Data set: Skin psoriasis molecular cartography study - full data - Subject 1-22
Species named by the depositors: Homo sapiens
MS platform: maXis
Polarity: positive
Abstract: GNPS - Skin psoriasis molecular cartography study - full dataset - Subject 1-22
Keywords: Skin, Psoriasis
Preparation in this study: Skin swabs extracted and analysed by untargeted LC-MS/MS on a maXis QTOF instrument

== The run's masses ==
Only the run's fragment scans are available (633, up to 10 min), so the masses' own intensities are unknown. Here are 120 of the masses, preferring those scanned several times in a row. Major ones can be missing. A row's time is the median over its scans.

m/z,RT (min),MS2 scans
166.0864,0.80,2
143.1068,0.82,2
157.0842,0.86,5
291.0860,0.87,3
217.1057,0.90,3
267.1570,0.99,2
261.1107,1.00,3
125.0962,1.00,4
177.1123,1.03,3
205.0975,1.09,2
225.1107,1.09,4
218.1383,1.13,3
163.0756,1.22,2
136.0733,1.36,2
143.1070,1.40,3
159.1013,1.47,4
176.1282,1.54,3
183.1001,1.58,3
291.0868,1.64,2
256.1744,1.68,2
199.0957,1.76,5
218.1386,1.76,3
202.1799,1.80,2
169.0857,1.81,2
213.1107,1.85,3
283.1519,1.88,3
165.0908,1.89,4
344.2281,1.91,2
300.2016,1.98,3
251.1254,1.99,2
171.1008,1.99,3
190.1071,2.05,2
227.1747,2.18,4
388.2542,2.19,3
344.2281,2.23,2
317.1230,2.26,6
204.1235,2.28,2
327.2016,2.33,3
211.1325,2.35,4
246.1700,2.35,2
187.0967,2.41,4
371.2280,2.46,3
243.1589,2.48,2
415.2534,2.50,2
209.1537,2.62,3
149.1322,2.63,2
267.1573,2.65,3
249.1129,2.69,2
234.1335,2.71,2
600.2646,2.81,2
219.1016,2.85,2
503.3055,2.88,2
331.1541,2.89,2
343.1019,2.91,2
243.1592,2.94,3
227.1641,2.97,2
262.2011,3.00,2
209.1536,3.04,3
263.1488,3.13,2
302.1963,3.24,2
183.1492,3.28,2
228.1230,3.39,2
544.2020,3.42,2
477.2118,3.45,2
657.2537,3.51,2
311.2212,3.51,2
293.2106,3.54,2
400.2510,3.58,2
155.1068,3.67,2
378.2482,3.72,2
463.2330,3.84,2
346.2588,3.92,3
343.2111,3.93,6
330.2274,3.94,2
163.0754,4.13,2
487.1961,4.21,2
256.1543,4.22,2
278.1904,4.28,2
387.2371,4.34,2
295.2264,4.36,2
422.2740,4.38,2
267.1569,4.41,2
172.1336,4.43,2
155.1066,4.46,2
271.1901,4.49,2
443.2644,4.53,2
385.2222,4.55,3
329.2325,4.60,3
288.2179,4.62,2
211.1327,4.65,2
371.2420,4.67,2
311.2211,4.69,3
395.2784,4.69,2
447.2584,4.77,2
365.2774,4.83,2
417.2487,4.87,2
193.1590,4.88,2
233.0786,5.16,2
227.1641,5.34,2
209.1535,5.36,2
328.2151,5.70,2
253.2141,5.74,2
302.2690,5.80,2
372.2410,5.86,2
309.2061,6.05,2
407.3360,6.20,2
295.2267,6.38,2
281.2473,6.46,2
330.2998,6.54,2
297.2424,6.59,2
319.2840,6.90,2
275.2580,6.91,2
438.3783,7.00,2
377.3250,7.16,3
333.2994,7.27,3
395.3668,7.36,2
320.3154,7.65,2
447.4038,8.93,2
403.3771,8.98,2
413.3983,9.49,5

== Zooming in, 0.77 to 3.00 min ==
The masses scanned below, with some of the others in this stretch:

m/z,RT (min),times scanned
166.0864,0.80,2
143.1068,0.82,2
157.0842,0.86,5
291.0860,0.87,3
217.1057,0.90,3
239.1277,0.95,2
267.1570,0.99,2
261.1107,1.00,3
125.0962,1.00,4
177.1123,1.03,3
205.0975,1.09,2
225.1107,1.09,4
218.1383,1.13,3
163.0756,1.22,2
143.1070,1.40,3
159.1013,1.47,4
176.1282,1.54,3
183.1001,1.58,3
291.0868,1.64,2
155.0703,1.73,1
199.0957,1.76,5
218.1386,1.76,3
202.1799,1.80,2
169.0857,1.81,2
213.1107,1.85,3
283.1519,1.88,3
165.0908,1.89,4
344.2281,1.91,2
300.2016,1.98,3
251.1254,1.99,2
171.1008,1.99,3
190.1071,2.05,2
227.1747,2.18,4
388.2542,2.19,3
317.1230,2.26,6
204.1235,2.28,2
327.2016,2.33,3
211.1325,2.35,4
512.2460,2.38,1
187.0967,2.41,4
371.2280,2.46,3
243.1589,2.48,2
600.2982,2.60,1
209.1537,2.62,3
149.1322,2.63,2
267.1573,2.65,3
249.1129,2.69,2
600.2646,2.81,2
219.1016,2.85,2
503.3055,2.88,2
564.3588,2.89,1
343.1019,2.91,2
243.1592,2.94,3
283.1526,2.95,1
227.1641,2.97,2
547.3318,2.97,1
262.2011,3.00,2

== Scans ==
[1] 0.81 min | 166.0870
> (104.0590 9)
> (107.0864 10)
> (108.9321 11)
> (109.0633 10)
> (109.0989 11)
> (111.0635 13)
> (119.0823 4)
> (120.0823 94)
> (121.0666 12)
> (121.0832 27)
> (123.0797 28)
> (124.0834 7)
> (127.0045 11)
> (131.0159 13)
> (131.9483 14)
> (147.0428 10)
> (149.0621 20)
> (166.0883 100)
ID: Losses from the precursor: CH3NO to 121.0666, CH2O2 to 120.0823. Ranked ion formulas (unconfirmed): C9H12NO2+ 0.62. If right, neutral C9H11NO2, [M+H]+. Assuming C9H12NO2+: fragment formulas: 123.0797 C8H11O+, 120.0823 C8H10N+, 107.0864 C8H11+. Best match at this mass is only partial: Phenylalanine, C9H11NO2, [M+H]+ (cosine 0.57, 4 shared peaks).

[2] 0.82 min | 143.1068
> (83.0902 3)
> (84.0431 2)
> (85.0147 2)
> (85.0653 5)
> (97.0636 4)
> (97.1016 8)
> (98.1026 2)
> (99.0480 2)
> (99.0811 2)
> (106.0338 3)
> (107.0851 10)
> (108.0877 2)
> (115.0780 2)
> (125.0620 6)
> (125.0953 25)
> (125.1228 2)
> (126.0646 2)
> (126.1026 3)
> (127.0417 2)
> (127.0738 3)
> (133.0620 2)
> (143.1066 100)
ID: C8H15O2+; most likely C8H14O2 as [M+H]+. No structure assigned. A better scan would help confirm this.
Peak formulas, by exact mass:
  143.1066 precursor
  125.0953 C8H13O+ (loss of H2O)
  107.0851 C8H11+ (loss of 2 H2O)
  99.0811 C6H11O+ (loss of C2H4O)
  97.1016 C7H13+ (loss of CH2O2)
  85.0653 C5H9O+ (loss of C3H6O)

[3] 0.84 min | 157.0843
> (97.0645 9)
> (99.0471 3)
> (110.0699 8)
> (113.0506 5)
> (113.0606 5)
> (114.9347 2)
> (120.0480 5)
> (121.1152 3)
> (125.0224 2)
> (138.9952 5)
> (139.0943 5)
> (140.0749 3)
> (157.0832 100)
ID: Losses from the precursor: C2H4O2 to 97.0645. By mass alone: 113.0606 C6H9O2+. No formula scored well. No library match.

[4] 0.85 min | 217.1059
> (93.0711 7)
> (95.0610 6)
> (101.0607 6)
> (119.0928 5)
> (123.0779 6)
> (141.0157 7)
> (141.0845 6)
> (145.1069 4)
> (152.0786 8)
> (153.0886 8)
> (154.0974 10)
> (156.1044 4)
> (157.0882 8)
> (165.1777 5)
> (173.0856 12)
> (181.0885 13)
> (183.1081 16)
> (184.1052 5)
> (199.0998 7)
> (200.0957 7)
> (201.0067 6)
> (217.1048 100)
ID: By mass alone: 95.0610 C5H7N2+, 93.0711 C7H9+. No formula scored well. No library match.

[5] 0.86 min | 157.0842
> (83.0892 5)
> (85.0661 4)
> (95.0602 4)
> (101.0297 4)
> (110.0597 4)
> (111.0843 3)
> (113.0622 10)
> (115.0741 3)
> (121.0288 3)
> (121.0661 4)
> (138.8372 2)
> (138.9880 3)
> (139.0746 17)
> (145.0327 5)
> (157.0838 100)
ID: Ion formula probably C6H14NaO3+. A better scan would help confirm this.

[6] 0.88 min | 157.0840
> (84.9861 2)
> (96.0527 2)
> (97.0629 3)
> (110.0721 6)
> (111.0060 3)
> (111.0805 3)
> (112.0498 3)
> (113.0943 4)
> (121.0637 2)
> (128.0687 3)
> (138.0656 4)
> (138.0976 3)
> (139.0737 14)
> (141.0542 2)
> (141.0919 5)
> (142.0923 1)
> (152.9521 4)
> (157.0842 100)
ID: Ion formula probably C6H14NaO3+. A better scan would help confirm this.

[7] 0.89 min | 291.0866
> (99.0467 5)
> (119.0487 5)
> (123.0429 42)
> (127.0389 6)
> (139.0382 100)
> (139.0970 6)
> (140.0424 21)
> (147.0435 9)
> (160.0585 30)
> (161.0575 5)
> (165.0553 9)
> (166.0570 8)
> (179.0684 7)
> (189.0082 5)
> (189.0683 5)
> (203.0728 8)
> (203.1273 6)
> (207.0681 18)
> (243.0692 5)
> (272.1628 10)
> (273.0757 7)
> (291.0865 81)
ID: Composition C15H15O6+; not identified further.

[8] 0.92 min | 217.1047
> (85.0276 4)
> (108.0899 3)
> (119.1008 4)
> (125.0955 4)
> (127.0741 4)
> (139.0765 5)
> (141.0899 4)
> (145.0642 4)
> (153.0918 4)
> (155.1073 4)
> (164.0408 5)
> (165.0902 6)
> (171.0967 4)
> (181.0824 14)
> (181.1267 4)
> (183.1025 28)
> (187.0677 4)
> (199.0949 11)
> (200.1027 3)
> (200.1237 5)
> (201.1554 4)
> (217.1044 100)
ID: Ion formula probably C6H13N6O3+.

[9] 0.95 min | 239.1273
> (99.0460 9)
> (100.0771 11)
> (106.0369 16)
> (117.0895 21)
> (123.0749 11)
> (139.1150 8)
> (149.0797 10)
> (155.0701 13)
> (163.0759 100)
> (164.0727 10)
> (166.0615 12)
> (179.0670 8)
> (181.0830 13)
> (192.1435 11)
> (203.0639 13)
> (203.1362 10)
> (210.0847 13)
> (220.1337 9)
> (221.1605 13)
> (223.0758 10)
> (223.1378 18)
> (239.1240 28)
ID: C13H19O4+; most likely C13H18O4 as [M+H]+. No structure assigned.

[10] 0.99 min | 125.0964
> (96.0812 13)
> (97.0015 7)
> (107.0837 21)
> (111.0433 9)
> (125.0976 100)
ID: C8H13O+; most likely C8H12O as [M+H]+. No structure assigned.

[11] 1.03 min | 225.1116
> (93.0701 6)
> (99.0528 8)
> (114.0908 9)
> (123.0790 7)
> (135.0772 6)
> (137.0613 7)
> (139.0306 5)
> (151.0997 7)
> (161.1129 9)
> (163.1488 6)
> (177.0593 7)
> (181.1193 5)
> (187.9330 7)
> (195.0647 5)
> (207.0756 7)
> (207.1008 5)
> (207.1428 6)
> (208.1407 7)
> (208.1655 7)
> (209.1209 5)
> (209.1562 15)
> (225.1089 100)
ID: Losses from the precursor: H2O to 207.1008, C5H8O4 to 93.0701. By mass alone: 93.0701 C7H9+. No formula scored well. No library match.

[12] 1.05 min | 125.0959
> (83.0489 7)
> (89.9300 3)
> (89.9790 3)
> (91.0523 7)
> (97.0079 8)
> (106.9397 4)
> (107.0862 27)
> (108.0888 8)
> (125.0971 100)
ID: C8H13O+; most likely C8H12O as [M+H]+. No structure assigned. A better scan would help confirm this.
Structure candidates for C8H12O [M+H]+, most likely first:
  0.12 2,3-Dimethyl-2-cyclohexen-1-one, CC1=C(C)C(=O)CCC1
  0.04 2-ethenyl-6-methylideneoxane, C=CC1CCCC(=C)O1
  0.84 not listed
Peak formulas, by exact mass:
  125.0971 precursor
  107.0862 C8H11+ (loss of H2O)
  83.0489 C5H7O+ (loss of C3H6)

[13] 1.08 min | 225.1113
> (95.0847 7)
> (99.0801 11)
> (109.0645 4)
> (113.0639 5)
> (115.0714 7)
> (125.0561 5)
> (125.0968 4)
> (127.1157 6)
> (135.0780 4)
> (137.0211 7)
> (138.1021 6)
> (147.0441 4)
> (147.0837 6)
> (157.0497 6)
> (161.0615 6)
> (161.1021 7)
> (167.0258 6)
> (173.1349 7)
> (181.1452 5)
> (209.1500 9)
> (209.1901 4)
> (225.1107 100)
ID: Ion formula probably C12H17O4+.

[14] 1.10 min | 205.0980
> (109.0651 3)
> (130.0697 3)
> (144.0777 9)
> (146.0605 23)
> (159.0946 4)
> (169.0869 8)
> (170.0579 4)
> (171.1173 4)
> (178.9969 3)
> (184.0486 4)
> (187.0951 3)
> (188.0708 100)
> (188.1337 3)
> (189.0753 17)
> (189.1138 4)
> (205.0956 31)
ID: C11H13N2O2+; most likely C11H12N2O2 as [M+H]+. No structure assigned. A better scan would help confirm this.
Structure candidates for C11H12N2O2 [M+H]+, most likely first:
  0.12 2-(1H-indol-3-ylmethylamino)acetic acid, O=C(O)CNCc1c[nH]c2ccccc12
  0.03 Tryptophan, NC(Cc1c[nH]c2ccccc12)C(=O)O
  0.85 not listed
Peak formulas, by exact mass:
  205.0956 precursor
  188.0708 C11H10NO2+ (loss of NH3)
  146.0605 C9H8NO+ (loss of C2H5NO)

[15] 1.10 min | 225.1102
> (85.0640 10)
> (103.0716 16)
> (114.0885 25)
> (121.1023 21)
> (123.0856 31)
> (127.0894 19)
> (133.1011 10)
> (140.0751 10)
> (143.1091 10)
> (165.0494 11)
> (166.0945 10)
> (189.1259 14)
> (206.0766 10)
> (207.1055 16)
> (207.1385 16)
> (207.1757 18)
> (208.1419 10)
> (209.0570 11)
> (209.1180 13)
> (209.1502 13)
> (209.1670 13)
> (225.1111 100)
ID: Ion formula probably C10H18NaO4+. A better scan would help confirm this.

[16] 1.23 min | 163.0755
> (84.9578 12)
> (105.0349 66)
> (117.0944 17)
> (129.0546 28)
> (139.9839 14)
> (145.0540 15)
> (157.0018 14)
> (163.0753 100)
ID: C10H11O2+; most likely C10H10O2 as [M+H]+. No structure assigned.

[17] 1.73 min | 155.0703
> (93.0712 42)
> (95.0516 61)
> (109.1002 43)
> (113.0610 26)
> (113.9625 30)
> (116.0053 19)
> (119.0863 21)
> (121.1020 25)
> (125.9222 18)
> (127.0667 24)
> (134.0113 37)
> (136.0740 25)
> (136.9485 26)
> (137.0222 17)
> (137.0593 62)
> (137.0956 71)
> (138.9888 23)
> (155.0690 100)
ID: C8H11O3+; most likely C8H10O3 as [M+H]+. No structure assigned.

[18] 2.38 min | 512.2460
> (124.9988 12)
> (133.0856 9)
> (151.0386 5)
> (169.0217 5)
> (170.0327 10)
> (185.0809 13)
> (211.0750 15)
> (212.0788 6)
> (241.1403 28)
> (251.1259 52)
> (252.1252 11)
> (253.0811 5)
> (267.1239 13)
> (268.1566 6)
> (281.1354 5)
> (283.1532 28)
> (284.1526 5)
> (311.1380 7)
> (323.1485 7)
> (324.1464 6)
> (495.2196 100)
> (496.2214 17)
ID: Losses from the precursor: NH3 to 495.2196. No formula scored well. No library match.

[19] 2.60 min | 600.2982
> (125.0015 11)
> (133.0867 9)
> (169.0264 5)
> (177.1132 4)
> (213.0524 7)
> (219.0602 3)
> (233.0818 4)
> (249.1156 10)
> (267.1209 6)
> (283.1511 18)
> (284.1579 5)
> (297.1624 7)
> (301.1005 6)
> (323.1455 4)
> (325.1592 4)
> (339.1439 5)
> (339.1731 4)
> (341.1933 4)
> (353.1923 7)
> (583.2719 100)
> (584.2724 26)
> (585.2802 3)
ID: Losses from the precursor: NH3 to 583.2719. No formula scored well. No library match.

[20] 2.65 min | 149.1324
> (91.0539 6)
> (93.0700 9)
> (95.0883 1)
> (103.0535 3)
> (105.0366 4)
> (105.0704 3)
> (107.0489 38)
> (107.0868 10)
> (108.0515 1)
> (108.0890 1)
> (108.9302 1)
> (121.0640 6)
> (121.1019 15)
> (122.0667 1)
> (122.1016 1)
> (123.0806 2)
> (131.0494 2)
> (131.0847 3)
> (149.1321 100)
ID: Ion formula probably C11H17+.

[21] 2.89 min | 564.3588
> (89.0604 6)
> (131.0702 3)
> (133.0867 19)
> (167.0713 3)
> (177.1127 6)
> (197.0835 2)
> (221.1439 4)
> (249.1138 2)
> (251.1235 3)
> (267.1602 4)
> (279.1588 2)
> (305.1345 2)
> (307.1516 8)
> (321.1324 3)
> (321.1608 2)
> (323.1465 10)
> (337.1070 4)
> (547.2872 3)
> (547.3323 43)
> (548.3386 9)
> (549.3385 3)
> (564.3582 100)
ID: Likely dodecaethylene glycol, OCCOCCOCCOCCOCCOCCOCCOCCOCCOCCOCCOCCO (C24H50O13, [M+NH4]+). Class: Organooxygen compounds.
Structure candidates for C24H50O13 [M+NH4]+, most likely first:
  0.81 dodecaethylene glycol, OCCOCCOCCOCCOCCOCCOCCOCCOCCOCCOCCOCCO
  0.19 not listed
Peak formulas, by exact mass:
  564.3582 precursor
  547.3323 C24H51O13+ (loss of NH3)
  279.1588 C16H23O4+
  267.1602 C15H23O4+
  249.1138 C14H17O4+
  177.1127 C8H17O4+ from *CCOCCOCCOCCO
  167.0713 C9H11O3+
  133.0867 C6H13O3+ from *CCOCCOCCO
  131.0702 C6H11O3+
  89.0604 C4H9O2+ from *CCOCCO

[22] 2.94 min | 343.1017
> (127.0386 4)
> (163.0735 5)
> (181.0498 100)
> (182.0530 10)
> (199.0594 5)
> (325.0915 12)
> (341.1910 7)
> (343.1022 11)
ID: C15H19O9+; most likely C15H18O9 as [M+H]+. No structure assigned. A better scan would help confirm this.
Peak formulas, by exact mass:
  343.1022 precursor
  325.0915 C15H17O8+ (loss of H2O)
  199.0594 C9H11O5+
  181.0498 C9H9O4+

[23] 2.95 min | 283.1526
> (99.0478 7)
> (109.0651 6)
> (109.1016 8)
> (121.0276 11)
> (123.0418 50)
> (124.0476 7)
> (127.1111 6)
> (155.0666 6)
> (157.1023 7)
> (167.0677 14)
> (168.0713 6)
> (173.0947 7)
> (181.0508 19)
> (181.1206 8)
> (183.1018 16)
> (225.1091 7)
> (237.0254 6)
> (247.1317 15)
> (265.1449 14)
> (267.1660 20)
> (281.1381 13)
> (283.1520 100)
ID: Losses from the precursor: 2 H2O to 247.1317. By mass alone: 157.1023 C12H13+, 109.1016 C8H13+. No formula scored well. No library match.

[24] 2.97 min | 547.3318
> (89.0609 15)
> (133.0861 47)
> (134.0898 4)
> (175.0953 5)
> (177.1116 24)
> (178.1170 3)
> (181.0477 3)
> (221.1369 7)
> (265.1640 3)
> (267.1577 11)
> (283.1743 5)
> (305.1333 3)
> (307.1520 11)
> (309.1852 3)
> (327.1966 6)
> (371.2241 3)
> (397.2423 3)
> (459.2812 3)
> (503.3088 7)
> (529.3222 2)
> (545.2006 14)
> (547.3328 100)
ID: Comes out with scan 21, and together they fit one molecule, C24H50O13, as [M+NH4]+ there and [M+H]+ here. Tentatively dodecaethylene glycol, OCCOCCOCCOCCOCCOCCOCCOCCOCCOCCOCCOCCO (C24H50O13, [M+H]+). Class: Organooxygen compounds.
Structure candidates for C24H50O13 [M+H]+, most likely first:
  0.67 dodecaethylene glycol, OCCOCCOCCOCCOCCOCCOCCOCCOCCOCCOCCOCCO
  0.33 not listed
Peak formulas, by exact mass:
  547.3328 precursor
  529.3222 C24H49O12+ (loss of H2O)
  503.3088 C22H47O12+ (loss of C2H4O)
  459.2812 C20H43O11+ (loss of C4H8O2)
  397.2423 C18H37O9+
  283.1743 C12H27O7+
  267.1577 C15H23O4+
  265.1640 C12H25O6+
  177.1116 C8H17O4+
  133.0861 C6H13O3+
  89.0609 C4H9O2+

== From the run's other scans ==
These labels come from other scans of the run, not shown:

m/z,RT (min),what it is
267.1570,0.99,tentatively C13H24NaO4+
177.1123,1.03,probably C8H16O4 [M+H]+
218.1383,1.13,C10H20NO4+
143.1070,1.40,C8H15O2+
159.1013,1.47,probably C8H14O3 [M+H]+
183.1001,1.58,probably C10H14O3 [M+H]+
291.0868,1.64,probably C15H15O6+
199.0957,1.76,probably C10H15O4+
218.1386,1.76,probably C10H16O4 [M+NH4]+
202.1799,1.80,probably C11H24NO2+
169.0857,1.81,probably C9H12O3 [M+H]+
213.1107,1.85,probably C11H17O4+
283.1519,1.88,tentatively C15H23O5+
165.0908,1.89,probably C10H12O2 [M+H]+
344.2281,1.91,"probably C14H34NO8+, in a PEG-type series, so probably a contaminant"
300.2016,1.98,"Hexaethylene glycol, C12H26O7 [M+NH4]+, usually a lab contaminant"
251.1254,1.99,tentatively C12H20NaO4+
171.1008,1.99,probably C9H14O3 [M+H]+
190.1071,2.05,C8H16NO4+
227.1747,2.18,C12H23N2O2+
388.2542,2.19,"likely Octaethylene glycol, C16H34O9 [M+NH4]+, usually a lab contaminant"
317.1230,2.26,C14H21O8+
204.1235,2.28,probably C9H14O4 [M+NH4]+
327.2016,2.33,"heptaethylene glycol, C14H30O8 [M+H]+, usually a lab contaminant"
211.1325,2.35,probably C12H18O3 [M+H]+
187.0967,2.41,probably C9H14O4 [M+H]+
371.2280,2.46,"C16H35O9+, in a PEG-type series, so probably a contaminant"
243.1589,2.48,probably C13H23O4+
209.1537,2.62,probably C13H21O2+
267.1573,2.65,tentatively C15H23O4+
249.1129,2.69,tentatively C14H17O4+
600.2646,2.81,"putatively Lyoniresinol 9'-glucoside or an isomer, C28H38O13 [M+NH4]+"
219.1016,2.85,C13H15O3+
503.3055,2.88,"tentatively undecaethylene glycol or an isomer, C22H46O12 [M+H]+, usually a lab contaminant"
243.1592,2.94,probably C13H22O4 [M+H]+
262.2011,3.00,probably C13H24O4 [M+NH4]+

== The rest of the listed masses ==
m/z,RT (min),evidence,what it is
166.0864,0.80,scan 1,unlabelled
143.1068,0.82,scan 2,probably C8H14O2 [M+H]+
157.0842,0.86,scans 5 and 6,tentatively C6H14NaO3+
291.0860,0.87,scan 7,probably C15H15O6+
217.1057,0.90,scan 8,tentatively C6H13N6O3+
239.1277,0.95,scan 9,probably C13H18O4 [M+H]+
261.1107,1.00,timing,probably [M+Na]+ of the molecule that gives 239.1277 (C13H18O4)
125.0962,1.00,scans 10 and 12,probably C8H12O [M+H]+
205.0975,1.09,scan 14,probably C11H12N2O2 [M+H]+
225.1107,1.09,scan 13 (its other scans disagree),tentatively C12H17O4+
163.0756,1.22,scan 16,probably C10H10O2 [M+H]+
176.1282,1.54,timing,probably [M+NH4]+ of the molecule that gives 159.1013 (C8H14O3)
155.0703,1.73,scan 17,probably C8H10O3 [M+H]+
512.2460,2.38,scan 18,unlabelled
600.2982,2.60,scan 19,unlabelled
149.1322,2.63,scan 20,tentatively C11H17+
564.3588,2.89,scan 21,"likely dodecaethylene glycol, C24H50O13 [M+NH4]+, usually a lab contaminant"
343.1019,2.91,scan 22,probably C15H18O9 [M+H]+
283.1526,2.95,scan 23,unlabelled
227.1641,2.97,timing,probably [M+H-H2O]+ of the molecule that gives 262.2011 (C13H24O4)
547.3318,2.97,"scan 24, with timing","probably [M+H]+ of the molecule that gives 564.3588 (likely dodecaethylene glycol), usually a lab contaminant"

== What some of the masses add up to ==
- At 0.95 min, 2 masses probably come from one molecule, C13H18O4: 239.1277 [M+H]+ and 261.1107 [M+Na]+.
- At 1.47 min, 2 masses probably come from one molecule, C8H14O3: 159.1013 [M+H]+ and 176.1282 [M+NH4]+.
- At 2.89 min, 2 masses probably come from one molecule, likely dodecaethylene glycol (C24H50O13), usually a lab contaminant: 564.3588 [M+NH4]+ and 547.3318 [M+H]+.
- At 3.00 min, 2 masses probably come from one molecule, C13H24O4: 262.2011 [M+NH4]+ and 227.1641 [M+H-H2O]+.